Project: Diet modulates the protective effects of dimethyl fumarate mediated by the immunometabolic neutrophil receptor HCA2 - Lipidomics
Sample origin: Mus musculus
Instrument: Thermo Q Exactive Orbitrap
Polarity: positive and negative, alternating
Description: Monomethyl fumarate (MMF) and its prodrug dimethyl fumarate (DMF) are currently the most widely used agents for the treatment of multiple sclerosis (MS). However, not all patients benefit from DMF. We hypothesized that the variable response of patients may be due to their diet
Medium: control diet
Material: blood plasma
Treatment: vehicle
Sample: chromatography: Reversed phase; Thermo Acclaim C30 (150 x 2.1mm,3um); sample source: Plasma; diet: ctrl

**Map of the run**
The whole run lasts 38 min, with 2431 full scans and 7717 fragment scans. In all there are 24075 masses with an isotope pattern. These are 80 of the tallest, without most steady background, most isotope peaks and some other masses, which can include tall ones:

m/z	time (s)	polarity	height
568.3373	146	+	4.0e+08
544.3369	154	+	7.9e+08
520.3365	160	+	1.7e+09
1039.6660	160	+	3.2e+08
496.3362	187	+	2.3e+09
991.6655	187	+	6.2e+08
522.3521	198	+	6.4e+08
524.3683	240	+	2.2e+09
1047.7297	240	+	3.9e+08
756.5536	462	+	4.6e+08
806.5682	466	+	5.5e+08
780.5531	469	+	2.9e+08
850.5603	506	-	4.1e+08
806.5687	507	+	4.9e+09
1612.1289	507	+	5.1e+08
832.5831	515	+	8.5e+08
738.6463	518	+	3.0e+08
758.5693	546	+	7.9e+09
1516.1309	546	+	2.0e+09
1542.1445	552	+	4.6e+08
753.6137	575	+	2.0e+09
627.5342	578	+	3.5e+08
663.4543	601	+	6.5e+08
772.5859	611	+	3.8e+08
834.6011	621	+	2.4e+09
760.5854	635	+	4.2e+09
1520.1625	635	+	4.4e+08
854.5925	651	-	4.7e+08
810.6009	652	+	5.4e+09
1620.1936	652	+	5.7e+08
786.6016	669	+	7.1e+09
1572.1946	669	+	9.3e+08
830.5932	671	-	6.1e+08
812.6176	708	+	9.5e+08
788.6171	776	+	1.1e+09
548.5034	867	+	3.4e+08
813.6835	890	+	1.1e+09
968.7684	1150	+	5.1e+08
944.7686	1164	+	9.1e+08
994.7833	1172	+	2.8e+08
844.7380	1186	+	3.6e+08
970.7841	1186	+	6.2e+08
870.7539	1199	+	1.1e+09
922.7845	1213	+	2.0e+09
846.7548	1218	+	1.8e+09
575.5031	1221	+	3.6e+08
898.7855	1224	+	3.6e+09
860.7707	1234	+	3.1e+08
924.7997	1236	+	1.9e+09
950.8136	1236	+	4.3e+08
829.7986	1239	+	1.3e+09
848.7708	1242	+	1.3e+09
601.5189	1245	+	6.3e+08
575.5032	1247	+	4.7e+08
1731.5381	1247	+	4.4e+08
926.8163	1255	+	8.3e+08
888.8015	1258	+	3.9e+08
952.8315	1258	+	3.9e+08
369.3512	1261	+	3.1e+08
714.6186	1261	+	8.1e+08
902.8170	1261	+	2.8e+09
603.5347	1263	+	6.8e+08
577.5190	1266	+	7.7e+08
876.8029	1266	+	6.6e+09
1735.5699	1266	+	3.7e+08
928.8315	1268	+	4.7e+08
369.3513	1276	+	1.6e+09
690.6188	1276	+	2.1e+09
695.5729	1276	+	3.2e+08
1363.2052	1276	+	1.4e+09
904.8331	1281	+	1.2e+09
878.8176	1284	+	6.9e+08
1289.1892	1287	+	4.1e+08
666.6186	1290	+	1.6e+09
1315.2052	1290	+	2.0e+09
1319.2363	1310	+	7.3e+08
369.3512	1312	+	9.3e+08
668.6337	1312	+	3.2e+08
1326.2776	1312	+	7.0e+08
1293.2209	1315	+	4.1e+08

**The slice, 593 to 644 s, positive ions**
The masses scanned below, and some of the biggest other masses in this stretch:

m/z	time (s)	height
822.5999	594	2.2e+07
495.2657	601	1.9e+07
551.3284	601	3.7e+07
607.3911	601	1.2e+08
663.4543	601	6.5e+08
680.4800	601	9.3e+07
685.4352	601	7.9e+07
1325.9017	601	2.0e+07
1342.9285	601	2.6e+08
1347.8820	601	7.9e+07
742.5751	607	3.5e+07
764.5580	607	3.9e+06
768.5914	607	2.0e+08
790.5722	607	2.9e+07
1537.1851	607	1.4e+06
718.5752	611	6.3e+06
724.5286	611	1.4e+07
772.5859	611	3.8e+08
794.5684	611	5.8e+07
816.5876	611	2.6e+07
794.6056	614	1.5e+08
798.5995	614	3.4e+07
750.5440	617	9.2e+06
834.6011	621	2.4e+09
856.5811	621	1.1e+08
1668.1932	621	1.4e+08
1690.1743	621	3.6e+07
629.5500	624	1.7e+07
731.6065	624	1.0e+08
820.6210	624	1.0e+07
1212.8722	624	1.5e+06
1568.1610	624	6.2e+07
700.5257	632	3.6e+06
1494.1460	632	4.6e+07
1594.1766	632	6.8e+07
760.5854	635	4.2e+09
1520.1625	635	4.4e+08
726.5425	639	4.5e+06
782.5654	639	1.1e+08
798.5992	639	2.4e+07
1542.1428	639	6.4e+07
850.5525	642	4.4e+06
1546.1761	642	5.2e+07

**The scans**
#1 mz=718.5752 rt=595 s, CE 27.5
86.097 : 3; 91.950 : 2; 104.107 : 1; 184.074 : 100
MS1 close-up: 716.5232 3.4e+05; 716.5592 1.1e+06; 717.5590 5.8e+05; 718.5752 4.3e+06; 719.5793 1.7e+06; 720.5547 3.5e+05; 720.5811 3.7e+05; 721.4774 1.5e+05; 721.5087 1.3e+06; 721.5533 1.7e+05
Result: [M+H]+ of PC O-32:1, C40H80NO7P. Confidence 0.92.
Peak assignments:
  184.074 = C5H15NO4P+

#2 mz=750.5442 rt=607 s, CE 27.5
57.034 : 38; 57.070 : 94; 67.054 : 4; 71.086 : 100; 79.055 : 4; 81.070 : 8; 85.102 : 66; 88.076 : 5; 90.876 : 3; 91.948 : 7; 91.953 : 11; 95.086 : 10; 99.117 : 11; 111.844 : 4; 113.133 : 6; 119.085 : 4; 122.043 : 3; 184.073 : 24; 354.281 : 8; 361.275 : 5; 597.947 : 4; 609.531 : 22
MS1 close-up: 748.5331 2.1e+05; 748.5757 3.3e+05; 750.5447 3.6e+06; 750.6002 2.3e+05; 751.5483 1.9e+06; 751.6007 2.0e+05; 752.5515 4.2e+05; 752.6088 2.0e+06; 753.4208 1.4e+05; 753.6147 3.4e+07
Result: Ion formula C43H77NO7P+; adduct and structure open. Confidence 0.92.
Peak assignments:
  609.531 = C41H69O3+
  361.275 = C23H37O3+
  184.073 = C5H15NO4P+
  119.085 = C9H11+
  113.133 = C8H17+
  99.117 = C7H15+
  95.086 = C7H11+
  88.076 = C4H10NO+
  85.102 = C6H13+
  81.070 = C6H9+
  71.086 = C5H11+
  57.070 = C4H9+
  57.034 = C3H5O+

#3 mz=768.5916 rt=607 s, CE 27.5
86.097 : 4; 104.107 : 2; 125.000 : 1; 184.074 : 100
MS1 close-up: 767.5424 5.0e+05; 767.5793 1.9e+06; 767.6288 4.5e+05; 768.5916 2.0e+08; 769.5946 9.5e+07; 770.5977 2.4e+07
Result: Likely formula C44H82NO7P ([M+H]+, ion C44H83NO7P+). Confidence 0.82.
Peak assignments:
  184.074 = C5H15NO4P+
  86.097 = C5H12N+

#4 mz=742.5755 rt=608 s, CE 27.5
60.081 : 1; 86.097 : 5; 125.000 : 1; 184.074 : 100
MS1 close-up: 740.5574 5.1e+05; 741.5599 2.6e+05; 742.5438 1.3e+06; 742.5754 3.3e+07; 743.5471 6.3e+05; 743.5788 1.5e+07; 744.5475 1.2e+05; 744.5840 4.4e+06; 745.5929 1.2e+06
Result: Probably PC O-34:3, C42H80NO7P, as [M+H]+. Confidence 0.86.
Peak assignments:
  184.074 = C5H15NO4P+
  86.097 = C5H12N+

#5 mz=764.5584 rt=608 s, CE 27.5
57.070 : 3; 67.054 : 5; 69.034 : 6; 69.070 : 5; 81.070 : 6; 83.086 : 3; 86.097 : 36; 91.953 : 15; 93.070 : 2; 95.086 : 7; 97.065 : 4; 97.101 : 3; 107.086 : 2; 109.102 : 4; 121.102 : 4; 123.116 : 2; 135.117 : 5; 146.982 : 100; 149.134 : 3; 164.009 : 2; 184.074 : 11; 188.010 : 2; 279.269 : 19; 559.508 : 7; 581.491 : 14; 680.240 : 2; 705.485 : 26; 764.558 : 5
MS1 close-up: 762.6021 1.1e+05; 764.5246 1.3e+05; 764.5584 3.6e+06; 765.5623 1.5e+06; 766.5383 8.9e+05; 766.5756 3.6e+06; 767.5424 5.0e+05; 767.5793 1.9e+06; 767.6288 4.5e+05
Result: Comes out with scan 4, and together they fit one molecule, C42H80NO7P, as [M+H]+ there and [M+Na]+ here. So this ion is probably C42H80NNaO7P+.
Peak assignments:
  764.558 = C42H80NNaO7P+ (precursor)
  705.485 = C39H71NaO7P+
  279.269 = C19H35O+
  146.982 = C2H5NaO4P+
  135.117 = C10H15+
  121.102 = C9H13+
  109.102 = C8H13+
  97.065 = C6H9O+
  95.086 = C7H11+
  86.097 = C5H12N+
  81.070 = C6H9+
  69.070 = C5H9+
  69.034 = C4H5O+
  67.054 = C5H7+

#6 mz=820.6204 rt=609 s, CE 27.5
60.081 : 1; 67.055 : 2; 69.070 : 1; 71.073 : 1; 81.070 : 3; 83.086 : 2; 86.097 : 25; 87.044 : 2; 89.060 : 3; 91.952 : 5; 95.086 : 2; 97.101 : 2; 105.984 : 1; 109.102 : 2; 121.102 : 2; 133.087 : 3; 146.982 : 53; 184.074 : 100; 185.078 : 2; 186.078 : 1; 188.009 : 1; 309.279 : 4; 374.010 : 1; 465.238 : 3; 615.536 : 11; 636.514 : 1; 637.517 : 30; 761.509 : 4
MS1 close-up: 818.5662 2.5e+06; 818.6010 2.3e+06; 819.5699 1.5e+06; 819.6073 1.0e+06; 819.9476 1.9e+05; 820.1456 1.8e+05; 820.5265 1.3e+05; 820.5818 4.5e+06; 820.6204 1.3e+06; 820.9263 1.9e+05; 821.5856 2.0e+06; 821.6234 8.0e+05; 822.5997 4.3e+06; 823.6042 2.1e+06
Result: Likely formula C48H86NO7P ([M+H]+, ion C48H87NO7P+). Confidence 0.91.
Peak assignments:
  615.536 = C40H71O4+
  309.279 = C20H37O2+
  184.074 = C5H15NO4P+
  86.097 = C5H12N+

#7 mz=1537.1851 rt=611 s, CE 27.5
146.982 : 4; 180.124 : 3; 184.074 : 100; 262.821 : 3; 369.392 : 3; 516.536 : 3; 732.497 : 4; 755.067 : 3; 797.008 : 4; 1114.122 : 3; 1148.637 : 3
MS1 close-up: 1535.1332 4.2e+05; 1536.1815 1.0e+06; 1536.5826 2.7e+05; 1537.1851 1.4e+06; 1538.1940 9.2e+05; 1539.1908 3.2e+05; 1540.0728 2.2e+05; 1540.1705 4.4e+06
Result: A weak lead: PC 34:1, C42H82NO8P, [2M+NH4]+. This ion alone may not settle the call. Confidence 0.52.
Peak assignments:
  184.074 = C5H15NO4P+

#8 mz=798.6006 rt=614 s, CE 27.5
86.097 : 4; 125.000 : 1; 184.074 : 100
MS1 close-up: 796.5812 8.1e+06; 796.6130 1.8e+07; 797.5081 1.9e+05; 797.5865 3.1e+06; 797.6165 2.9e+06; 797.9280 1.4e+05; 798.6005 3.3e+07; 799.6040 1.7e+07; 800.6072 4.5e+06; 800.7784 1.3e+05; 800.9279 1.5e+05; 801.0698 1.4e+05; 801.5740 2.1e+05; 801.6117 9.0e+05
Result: Ion formula probably C45H85NO8P+.
Peak assignments:
  184.074 = C5H15NO4P+
  86.097 = C5H12N+

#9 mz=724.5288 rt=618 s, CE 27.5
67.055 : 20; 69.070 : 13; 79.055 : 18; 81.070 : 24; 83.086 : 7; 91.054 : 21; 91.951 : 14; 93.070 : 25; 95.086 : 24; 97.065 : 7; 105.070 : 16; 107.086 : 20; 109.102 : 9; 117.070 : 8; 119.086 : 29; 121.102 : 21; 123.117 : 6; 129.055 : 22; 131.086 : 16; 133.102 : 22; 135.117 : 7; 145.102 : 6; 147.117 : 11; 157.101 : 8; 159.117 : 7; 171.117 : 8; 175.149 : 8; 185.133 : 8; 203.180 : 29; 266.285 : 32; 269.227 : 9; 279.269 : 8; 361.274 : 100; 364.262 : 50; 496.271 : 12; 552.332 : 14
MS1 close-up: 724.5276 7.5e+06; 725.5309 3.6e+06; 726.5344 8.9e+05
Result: Ion formula C41H75NO7P+; adduct and structure open. Confidence 1.00.
Peak assignments:
  364.262 = C18H39NO4P+
  361.274 = C23H37O3+
  279.269 = C19H35O+
  269.227 = C20H29+
  266.285 = C18H36N+
  203.180 = C15H23+
  185.133 = C14H17+
  175.149 = C13H19+
  171.117 = C13H15+
  159.117 = C12H15+
  157.101 = C12H13+
  147.117 = C11H15+
  145.102 = C11H13+
  135.117 = C10H15+
  133.102 = C10H13+
  131.086 = C10H11+
  129.055 = C6H9O3+
  123.117 = C9H15+
  121.102 = C9H13+
  119.086 = C9H11+
  117.070 = C9H9+
  109.102 = C8H13+
  107.086 = C8H11+
  105.070 = C8H9+
  97.065 = C6H9O+
  95.086 = C7H11+
  93.070 = C7H9+
  91.054 = C7H7+
  83.086 = C6H11+
  81.070 = C6H9+
  79.055 = C6H7+
  69.070 = C5H9+
  67.055 = C5H7+

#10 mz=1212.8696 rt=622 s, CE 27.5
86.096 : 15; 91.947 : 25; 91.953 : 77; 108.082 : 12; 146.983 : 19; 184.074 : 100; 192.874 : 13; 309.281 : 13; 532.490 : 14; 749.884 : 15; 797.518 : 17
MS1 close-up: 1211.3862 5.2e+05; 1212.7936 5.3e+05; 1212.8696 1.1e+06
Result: By mass alone: 108.082 C7H10N+, 86.096 C5H12N+.

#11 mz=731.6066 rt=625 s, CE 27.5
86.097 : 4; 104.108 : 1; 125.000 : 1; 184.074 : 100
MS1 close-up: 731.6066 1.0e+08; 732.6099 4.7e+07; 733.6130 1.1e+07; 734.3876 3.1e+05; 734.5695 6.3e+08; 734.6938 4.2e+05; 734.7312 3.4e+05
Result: Ion formula C41H84N2O6P+; adduct and structure open. Confidence 1.00. Class: Sphingolipids.
Peak assignments:
  184.074 = C5H15NO4P+

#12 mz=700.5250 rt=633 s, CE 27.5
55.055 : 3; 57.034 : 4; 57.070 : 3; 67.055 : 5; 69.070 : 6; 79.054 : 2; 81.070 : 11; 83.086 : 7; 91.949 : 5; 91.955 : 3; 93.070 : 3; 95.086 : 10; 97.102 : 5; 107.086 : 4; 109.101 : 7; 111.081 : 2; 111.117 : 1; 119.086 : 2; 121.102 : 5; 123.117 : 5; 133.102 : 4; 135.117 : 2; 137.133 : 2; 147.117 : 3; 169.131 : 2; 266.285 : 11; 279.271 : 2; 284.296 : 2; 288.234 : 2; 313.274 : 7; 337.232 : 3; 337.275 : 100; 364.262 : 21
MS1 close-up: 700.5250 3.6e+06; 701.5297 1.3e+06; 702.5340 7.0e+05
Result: Ion formula C39H75NO7P+; adduct and structure open. Confidence 1.00. Class: Glycerophospholipids.
Peak assignments:
  337.275 = C21H37O3+
  313.274 = C19H37O3+
  266.285 = C18H36N+
  123.117 = C9H15+
  121.102 = C9H13+
  109.101 = C8H13+
  97.102 = C7H13+
  95.086 = C7H11+
  83.086 = C6H11+
  81.070 = C6H9+
  69.070 = C5H9+
  67.055 = C5H7+

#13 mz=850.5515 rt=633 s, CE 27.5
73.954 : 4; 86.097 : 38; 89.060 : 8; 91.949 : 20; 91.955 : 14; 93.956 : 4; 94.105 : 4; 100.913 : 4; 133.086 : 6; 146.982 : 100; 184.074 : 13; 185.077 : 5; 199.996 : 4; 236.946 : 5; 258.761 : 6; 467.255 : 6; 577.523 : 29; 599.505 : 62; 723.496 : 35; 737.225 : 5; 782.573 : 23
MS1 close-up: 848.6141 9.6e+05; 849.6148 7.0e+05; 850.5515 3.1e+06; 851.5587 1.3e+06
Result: By mass alone: 89.060 C4H9O2+, 86.097 C5H12N+.

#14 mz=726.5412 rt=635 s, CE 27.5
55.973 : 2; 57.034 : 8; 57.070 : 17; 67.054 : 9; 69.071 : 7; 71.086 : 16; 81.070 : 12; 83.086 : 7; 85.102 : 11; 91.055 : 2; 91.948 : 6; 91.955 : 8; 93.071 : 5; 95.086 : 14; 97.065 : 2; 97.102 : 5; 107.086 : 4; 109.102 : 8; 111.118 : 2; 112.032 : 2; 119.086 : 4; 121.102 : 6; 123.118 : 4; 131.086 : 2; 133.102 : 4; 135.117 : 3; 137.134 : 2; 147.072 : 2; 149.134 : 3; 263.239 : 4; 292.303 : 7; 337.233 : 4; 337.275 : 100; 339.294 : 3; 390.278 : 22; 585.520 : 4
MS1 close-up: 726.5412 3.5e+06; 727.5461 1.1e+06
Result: Ion formula C41H77NO7P+; adduct and structure open. Confidence 0.99.
Peak assignments:
  337.275 = C21H37O3+
  292.303 = C20H38N+
  133.102 = C10H13+
  121.102 = C9H13+
  109.102 = C8H13+
  107.086 = C8H11+
  97.102 = C7H13+
  95.086 = C7H11+
  93.071 = C7H9+
  85.102 = C6H13+
  83.086 = C6H11+
  81.070 = C6H9+
  71.086 = C5H11+
  69.071 = C5H9+
  67.054 = C5H7+
  57.070 = C4H9+
  57.034 = C3H5O+

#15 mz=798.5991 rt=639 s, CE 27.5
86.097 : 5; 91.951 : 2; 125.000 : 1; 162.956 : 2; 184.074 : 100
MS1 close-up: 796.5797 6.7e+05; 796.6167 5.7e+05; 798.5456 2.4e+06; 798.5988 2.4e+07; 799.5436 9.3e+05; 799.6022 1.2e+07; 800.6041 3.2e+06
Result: Ion formula C45H85NO8P+; adduct and structure open. Confidence 1.00. Class: Glycerophospholipids.
Peak assignments:
  184.074 = C5H15NO4P+
  86.097 = C5H12N+

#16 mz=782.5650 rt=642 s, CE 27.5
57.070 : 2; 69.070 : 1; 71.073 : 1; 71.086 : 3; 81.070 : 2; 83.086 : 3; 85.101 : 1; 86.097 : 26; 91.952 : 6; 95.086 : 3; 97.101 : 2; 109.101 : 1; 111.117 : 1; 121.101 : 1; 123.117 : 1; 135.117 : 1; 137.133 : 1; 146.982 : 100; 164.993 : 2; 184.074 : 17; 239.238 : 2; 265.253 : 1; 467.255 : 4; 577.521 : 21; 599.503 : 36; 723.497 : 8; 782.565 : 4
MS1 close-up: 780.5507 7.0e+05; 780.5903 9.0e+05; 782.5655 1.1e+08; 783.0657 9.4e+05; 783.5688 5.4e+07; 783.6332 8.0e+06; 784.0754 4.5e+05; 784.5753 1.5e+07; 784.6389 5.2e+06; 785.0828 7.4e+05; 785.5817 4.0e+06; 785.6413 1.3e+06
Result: [M+Na]+ of PC 34:1, C42H82NO8P. Confidence 0.93.
Peak assignments:
  782.565 = C42H82NNaO8P+ (precursor)
  723.497 = C39H73NaO8P+
  146.982 = C2H5NaO4P+
  86.097 = C5H12N+

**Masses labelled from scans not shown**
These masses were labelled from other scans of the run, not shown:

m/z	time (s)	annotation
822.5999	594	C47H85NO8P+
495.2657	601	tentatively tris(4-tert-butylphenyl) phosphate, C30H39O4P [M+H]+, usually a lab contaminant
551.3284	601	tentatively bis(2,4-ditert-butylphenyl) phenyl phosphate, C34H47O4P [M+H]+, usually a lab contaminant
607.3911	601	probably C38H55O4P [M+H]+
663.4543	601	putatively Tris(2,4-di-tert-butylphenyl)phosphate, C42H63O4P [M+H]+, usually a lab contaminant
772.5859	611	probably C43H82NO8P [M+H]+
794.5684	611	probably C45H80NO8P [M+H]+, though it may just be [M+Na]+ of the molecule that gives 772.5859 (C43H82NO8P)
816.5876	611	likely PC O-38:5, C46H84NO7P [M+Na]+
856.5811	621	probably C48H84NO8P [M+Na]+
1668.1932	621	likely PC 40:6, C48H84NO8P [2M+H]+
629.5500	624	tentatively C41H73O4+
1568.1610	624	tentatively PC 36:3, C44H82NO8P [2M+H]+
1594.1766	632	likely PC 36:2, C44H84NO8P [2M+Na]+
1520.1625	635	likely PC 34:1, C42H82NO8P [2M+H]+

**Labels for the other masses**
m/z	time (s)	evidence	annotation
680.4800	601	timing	probably [M+NH4]+ of the molecule that gives 663.4543 (putatively Tris(2,4-di-tert-butylphenyl)phosphate), usually a lab contaminant
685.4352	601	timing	probably [M+Na]+ of the molecule that gives 663.4543 (putatively Tris(2,4-di-tert-butylphenyl)phosphate), usually a lab contaminant
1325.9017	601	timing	probably [2M+H]+ of the molecule that gives 663.4543 (putatively Tris(2,4-di-tert-butylphenyl)phosphate), usually a lab contaminant
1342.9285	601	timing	probably [2M+NH4]+ of the molecule that gives 663.4543 (putatively Tris(2,4-di-tert-butylphenyl)phosphate), usually a lab contaminant
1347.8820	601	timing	probably [2M+Na]+ of the molecule that gives 663.4543 (putatively Tris(2,4-di-tert-butylphenyl)phosphate), usually a lab contaminant
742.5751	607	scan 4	likely PC O-34:3, C42H80NO7P [M+H]+
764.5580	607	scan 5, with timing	probably [M+Na]+ of the molecule that gives 742.5751 (likely PC O-34:3)
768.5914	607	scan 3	probably C44H82NO7P [M+H]+
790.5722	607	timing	probably [M+Na]+ of the molecule that gives 768.5914 (C44H82NO7P)
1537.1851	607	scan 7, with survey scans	probably an isotope peak of 1536.1815, and not the ion that its scan alone suggests
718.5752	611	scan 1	PC O-32:1, C40H80NO7P [M+H]+
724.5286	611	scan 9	C41H75NO7P+
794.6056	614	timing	probably [M+H]+ of the molecule that gives 816.5876 (likely PC O-38:5)
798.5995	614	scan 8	tentatively C45H85NO8P+
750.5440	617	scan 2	C43H77NO7P+
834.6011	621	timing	probably [M+H]+ of the molecule that gives 1668.1932 (likely PC 40:6)
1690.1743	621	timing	probably [2M+Na]+ of the molecule that gives 1668.1932 (likely PC 40:6)
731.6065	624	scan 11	C41H84N2O6P+
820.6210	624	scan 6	probably C48H86NO7P [M+H]+
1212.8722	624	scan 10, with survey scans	probably an isotope peak of 1212.3718
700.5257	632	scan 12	C39H75NO7P+
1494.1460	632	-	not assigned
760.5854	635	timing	probably [M+H]+ of the molecule that gives 782.5654 (PC 34:1)
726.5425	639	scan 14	C41H77NO7P+
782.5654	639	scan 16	PC 34:1, C42H82NO8P [M+Na]+
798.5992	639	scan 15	C45H85NO8P+
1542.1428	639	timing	probably [2M+Na]+ of the molecule that gives 782.5654 (PC 34:1)
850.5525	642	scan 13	not assigned
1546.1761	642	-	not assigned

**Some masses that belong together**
- At 601 s, 6 masses probably come from one molecule, putatively Tris(2,4-di-tert-butylphenyl)phosphate (C42H63O4P), usually a lab contaminant: 663.4543 [M+H]+, 685.4352 [M+Na]+, 680.4800 [M+NH4]+, 1325.9017 [2M+H]+, 1347.8820 [2M+Na]+ and 1342.9285 [2M+NH4]+.
- At 607 s, 2 masses probably come from one molecule, likely PC O-34:3 (C42H80NO7P): 742.5751 [M+H]+ and 764.5580 [M+Na]+.
- At 607 s, 2 masses probably come from one molecule, C44H82NO7P: 768.5914 [M+H]+ and 790.5722 [M+Na]+.
- At 611 s, 2 masses probably come from one molecule, likely PC O-38:5 (C46H84NO7P): 816.5876 [M+Na]+ and 794.6056 [M+H]+.
- At 621 s, 3 masses probably come from one molecule, likely PC 40:6 (C48H84NO8P): 1668.1932 [2M+H]+, 834.6011 [M+H]+ and 1690.1743 [2M+Na]+.
- At 639 s, 3 masses probably come from one molecule, PC 34:1 (C42H82NO8P): 782.5654 [M+Na]+, 760.5854 [M+H]+ and 1542.1428 [2M+Na]+.